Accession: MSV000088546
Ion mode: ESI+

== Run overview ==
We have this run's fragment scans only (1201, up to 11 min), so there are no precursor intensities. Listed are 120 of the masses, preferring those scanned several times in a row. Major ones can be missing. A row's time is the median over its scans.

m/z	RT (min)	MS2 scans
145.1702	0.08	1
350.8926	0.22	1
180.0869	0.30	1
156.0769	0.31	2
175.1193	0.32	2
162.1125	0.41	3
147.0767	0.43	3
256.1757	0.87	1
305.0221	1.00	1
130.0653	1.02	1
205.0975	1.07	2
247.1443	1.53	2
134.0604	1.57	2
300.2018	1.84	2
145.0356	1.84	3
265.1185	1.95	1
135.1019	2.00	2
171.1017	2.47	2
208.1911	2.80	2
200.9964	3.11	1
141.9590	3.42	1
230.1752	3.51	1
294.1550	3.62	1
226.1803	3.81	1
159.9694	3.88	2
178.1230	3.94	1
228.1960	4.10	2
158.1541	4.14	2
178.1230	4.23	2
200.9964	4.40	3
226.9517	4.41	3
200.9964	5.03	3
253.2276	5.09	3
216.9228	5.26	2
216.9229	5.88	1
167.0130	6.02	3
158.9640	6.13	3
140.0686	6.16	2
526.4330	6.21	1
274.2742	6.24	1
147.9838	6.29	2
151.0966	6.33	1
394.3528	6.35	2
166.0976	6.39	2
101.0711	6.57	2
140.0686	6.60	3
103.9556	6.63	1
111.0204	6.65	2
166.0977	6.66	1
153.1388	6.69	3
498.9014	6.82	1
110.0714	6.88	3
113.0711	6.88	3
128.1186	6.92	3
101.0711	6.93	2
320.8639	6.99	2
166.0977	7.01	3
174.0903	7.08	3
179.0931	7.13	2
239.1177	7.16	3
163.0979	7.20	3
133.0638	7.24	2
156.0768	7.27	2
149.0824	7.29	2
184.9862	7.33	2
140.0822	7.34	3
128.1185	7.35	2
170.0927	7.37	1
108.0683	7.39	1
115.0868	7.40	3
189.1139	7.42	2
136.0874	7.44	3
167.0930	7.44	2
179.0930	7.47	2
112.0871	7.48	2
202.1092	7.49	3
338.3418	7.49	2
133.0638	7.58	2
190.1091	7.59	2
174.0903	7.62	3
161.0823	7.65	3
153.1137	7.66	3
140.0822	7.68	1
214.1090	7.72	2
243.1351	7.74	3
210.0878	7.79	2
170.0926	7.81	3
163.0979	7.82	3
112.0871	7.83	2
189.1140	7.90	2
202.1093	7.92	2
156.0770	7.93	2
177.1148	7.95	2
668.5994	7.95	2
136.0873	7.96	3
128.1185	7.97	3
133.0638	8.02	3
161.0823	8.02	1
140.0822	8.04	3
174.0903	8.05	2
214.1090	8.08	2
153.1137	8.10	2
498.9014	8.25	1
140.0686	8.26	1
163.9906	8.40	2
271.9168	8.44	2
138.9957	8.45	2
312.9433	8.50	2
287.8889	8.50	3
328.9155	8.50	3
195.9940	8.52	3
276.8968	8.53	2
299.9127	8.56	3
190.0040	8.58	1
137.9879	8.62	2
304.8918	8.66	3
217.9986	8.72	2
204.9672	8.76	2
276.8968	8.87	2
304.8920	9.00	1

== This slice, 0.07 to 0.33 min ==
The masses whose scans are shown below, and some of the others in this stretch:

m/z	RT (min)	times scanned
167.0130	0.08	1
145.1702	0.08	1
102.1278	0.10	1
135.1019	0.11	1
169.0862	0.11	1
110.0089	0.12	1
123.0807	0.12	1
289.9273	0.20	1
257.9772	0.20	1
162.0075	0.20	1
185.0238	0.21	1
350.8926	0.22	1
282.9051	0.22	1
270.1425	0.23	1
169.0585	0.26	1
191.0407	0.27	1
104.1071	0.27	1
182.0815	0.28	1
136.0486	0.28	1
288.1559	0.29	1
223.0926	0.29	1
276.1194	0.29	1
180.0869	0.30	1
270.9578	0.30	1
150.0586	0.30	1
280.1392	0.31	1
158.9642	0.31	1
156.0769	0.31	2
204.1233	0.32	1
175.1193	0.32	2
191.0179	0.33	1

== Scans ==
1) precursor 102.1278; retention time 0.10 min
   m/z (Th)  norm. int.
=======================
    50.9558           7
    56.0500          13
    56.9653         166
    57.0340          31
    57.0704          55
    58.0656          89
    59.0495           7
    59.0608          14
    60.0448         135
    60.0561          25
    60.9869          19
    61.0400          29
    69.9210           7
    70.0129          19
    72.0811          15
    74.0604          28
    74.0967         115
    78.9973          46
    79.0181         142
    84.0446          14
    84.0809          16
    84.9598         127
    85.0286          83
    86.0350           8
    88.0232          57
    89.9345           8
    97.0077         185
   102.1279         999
Ion C6H16N+, likely [M+H]+ of C6H15N; structure open.

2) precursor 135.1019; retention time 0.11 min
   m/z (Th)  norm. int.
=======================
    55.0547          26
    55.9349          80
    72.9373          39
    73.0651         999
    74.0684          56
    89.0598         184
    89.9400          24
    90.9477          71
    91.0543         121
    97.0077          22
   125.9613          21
[M+H]+ of C6H14O3, probably 2-(2-Ethoxyethoxy)ethanol, CCOCCOCCO. Confidence 0.81. Class: Organooxygen compounds.
Peak formulas, by exact mass:
- 73.0651 C4H9O+ (C2H6O2 lost)
- 89.0598 C4H9O2+ (C2H6O lost)
Structure candidates for C6H14O3 [M+H]+, most likely first:
- 0.81 2-(2-Ethoxyethoxy)ethanol, CCOCCOCCO
- 0.19 not listed

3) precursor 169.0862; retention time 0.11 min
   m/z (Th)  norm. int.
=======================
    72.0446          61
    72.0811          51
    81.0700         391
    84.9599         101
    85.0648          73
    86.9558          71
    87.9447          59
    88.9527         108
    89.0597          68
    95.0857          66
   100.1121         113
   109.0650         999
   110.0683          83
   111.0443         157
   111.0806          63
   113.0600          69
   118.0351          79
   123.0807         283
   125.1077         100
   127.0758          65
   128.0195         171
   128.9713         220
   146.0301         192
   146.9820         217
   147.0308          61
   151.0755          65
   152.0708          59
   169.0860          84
Ion C9H13O3+, likely [M+H]+ of C9H12O3; structure open. Confidence 0.88.
Peak formulas, by exact mass:
- 81.0700 C6H9+ (C3H4O3 lost)
- 85.0648 C5H9O+ (C4H4O2 lost)
- 89.0597 C4H9O2+ (C5H4O lost)
- 95.0857 C7H11+ (C2H2O3 lost)
- 109.0650 C7H9O+ (C2H4O2 lost)
- 111.0443 C6H7O2+ (C3H6O lost)
- 111.0806 C7H11O+ (C2H2O2 lost)
- 113.0600 C6H9O2+ (C3H4O lost)
- 123.0807 C8H11O+ (CH2O2 lost)
- 127.0758 C7H11O2+ (C2H2O lost)
- 151.0755 C9H11O2+ (H2O lost)
- 169.0860 C9H13O3+ precursor
Structure candidates for C9H12O3 [M+H]+, most likely first:
- 0.18 3,5-dimethyl-5-(2-oxopropyl)furan-2-one, CC(=O)CC1(C)C=C(C)C(=O)O1
- 0.08 3-methyl-2-(3-oxobutyl)-2H-furan-5-one, CC(=O)CCC1OC(=O)C=C1C
- 0.07 CC(=O)CCC1=C(C)COC1=O (in silico)
- 0.03 CC(=O)CC1OC(=O)C(C)=C1C (in silico)
- 0.64 not listed

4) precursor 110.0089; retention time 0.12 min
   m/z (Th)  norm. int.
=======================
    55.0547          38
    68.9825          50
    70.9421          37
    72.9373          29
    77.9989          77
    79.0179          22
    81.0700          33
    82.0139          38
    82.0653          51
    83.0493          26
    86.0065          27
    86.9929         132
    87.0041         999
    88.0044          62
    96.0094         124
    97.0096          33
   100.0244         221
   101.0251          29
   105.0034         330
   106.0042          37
Reads as magnesium adduct ion (MgC3H4NO2+). Confidence 0.94.

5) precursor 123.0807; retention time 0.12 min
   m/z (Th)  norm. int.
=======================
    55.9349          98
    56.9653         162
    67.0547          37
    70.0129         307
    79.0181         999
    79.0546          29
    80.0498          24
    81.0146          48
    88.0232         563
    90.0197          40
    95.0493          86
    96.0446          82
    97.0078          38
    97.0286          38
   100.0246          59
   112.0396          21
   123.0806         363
Ion C8H11O+, likely [M+H]+ of C8H10O; structure open.

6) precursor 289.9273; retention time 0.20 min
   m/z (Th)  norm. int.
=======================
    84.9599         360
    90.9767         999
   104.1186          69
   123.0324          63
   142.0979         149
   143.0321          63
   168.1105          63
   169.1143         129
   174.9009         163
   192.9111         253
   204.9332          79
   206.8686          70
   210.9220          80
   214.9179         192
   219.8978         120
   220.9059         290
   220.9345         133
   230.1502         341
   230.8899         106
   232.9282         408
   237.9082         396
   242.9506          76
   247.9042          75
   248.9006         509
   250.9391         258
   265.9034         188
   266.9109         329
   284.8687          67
Reads as inorganic or metal-containing ion. Confidence 0.80.

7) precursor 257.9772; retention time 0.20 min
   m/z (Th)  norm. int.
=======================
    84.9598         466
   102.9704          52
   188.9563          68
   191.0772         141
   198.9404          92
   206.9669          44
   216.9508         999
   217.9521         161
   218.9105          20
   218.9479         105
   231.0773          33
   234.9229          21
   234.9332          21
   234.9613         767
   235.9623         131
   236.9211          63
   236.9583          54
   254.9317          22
Reads as inorganic or metal-containing ion. Confidence 0.80.

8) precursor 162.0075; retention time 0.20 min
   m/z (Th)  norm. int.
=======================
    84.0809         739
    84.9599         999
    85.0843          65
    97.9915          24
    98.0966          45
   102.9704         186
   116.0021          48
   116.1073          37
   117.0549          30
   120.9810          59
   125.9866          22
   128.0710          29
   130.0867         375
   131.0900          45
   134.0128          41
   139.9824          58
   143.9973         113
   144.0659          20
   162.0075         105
Reads as calcium adduct ion (CaC3H8NO4+). Confidence 0.68.

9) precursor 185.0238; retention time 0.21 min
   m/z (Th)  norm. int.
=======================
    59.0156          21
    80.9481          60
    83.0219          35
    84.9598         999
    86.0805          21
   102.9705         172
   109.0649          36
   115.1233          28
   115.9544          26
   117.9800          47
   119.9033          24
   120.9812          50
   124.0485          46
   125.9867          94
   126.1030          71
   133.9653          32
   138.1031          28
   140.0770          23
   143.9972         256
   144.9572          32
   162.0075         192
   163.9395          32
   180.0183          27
Reads as calcium adduct ion (CaC5H9N2O3+). Confidence 0.93.

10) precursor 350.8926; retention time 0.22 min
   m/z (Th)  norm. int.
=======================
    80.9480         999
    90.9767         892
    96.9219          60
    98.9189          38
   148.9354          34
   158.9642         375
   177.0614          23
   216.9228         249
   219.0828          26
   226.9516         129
Reads as inorganic or metal-containing ion. Confidence 0.80.

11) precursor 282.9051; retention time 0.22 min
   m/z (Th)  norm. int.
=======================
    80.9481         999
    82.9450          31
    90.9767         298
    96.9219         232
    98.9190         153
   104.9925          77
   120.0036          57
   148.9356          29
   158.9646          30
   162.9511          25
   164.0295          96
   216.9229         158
Reads as inorganic or metal-containing ion. Confidence 0.80.

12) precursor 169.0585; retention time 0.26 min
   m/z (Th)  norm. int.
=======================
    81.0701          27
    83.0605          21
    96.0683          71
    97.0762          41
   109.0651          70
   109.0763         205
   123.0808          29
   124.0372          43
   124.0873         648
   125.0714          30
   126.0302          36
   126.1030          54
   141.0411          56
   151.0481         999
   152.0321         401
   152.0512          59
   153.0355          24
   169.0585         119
Best structure, with high confidence: Glutamine, NC(=O)CCC(N)C(=O)O (C5H10N2O3, [M+Na]+). Confidence 0.93. Class: Carboxylic acids and derivatives.
Peak formulas, by exact mass:
- 124.0372 C4H7NNaO2+ (CH3NO lost)
- 151.0481 C5H8N2NaO2+ (H2O lost)
- 152.0321 C5H7NNaO3+ (NH3 lost)
- 169.0585 C5H10N2NaO3+ precursor
Structure candidates for C5H10N2O3 [M+Na]+, most likely first:
- 0.93 Glutamine, NC(=O)CCC(N)C(=O)O
- 0.07 not listed

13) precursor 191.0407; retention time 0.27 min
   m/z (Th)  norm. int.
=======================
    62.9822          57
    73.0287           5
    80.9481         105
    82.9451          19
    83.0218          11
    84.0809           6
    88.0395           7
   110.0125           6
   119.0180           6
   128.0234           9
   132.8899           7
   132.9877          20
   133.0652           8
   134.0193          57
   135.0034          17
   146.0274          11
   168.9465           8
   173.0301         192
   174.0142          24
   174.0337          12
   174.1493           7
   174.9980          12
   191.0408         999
Comes out with scan 12, and together they fit one molecule, C5H10N2O3, as [M+Na]+ there and [M+2Na-H]+ here. Going by this scan only: Neutral losses: NH3 to 174.0142, H2O to 173.0301.

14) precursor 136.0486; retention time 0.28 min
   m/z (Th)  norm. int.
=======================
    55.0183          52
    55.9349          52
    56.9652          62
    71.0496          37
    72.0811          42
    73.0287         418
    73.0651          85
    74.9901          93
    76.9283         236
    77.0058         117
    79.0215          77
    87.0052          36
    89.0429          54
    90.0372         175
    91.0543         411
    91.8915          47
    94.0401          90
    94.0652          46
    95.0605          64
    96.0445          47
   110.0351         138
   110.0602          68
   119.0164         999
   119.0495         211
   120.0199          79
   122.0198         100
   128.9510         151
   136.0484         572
Small ions: 94.0401 C4H4N3+, 73.0651 C4H9O+, 73.0287 C3H5O2+, 55.0183 C3H3O+.

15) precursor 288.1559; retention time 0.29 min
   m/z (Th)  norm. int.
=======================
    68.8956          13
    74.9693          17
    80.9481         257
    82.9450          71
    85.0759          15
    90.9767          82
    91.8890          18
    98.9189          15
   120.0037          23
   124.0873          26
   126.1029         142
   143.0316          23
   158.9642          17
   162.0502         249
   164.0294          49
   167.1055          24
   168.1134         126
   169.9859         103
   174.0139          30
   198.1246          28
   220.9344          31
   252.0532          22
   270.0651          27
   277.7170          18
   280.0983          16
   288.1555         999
Neutral losses: C6H10O5 to 126.1029. Small ions: 168.1134 C8H14N3O+, 126.1029 C6H12N3+, 124.0873 C6H10N3+, 85.0759 C4H9N2+.

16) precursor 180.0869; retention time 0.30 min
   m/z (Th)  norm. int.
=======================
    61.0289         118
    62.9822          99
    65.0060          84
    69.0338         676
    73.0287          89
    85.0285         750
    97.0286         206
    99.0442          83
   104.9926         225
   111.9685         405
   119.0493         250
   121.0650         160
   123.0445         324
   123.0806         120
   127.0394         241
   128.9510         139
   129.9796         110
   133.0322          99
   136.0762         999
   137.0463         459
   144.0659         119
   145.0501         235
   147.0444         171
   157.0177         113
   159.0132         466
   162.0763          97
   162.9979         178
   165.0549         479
Tentative composition C6H14NO5+. This scan alone may not settle the call. Much of the strong signal is not assigned to this ion.

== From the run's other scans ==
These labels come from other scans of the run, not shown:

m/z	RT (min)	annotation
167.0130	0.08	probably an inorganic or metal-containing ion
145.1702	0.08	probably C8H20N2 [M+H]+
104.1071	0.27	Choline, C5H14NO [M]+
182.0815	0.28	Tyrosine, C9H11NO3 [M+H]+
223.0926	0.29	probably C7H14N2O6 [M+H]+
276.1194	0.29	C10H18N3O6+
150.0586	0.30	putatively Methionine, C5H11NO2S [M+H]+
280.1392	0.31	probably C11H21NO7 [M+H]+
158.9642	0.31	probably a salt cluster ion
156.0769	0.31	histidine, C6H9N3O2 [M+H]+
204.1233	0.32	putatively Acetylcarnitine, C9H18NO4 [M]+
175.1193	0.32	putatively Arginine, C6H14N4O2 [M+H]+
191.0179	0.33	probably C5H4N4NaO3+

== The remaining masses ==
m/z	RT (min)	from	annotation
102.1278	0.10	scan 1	probably C6H15N [M+H]+
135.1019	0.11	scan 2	likely 2-(2-Ethoxyethoxy)ethanol, C6H14O3 [M+H]+, usually a lab contaminant
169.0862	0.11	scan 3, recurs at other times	probably C9H12O3 [M+H]+ (perhaps background, or a peak's tail)
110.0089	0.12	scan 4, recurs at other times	probably a magnesium adduct ion (perhaps background, or a peak's tail)
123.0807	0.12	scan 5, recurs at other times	probably C8H10O [M+H]+ (perhaps background, or a peak's tail)
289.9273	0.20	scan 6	probably an inorganic or metal-containing ion
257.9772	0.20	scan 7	probably an inorganic or metal-containing ion
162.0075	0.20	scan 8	probably a calcium adduct ion
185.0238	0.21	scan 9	probably a calcium adduct ion
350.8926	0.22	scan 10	probably an inorganic or metal-containing ion
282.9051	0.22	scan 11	probably an inorganic or metal-containing ion
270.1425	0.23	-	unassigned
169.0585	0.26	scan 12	Glutamine, C5H10N2O3 [M+Na]+
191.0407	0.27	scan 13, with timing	probably [M+2Na-H]+ of the molecule that gives 169.0585 (Glutamine)
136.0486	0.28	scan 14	unassigned
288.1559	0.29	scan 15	unassigned
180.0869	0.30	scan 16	tentatively C6H14NO5+ (the spectrum may be mixed)
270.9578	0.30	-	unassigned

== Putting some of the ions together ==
- At 0.26 min, 2 masses probably come from one molecule, Glutamine (C5H10N2O3): 169.0585 [M+Na]+ and 191.0407 [M+2Na-H]+.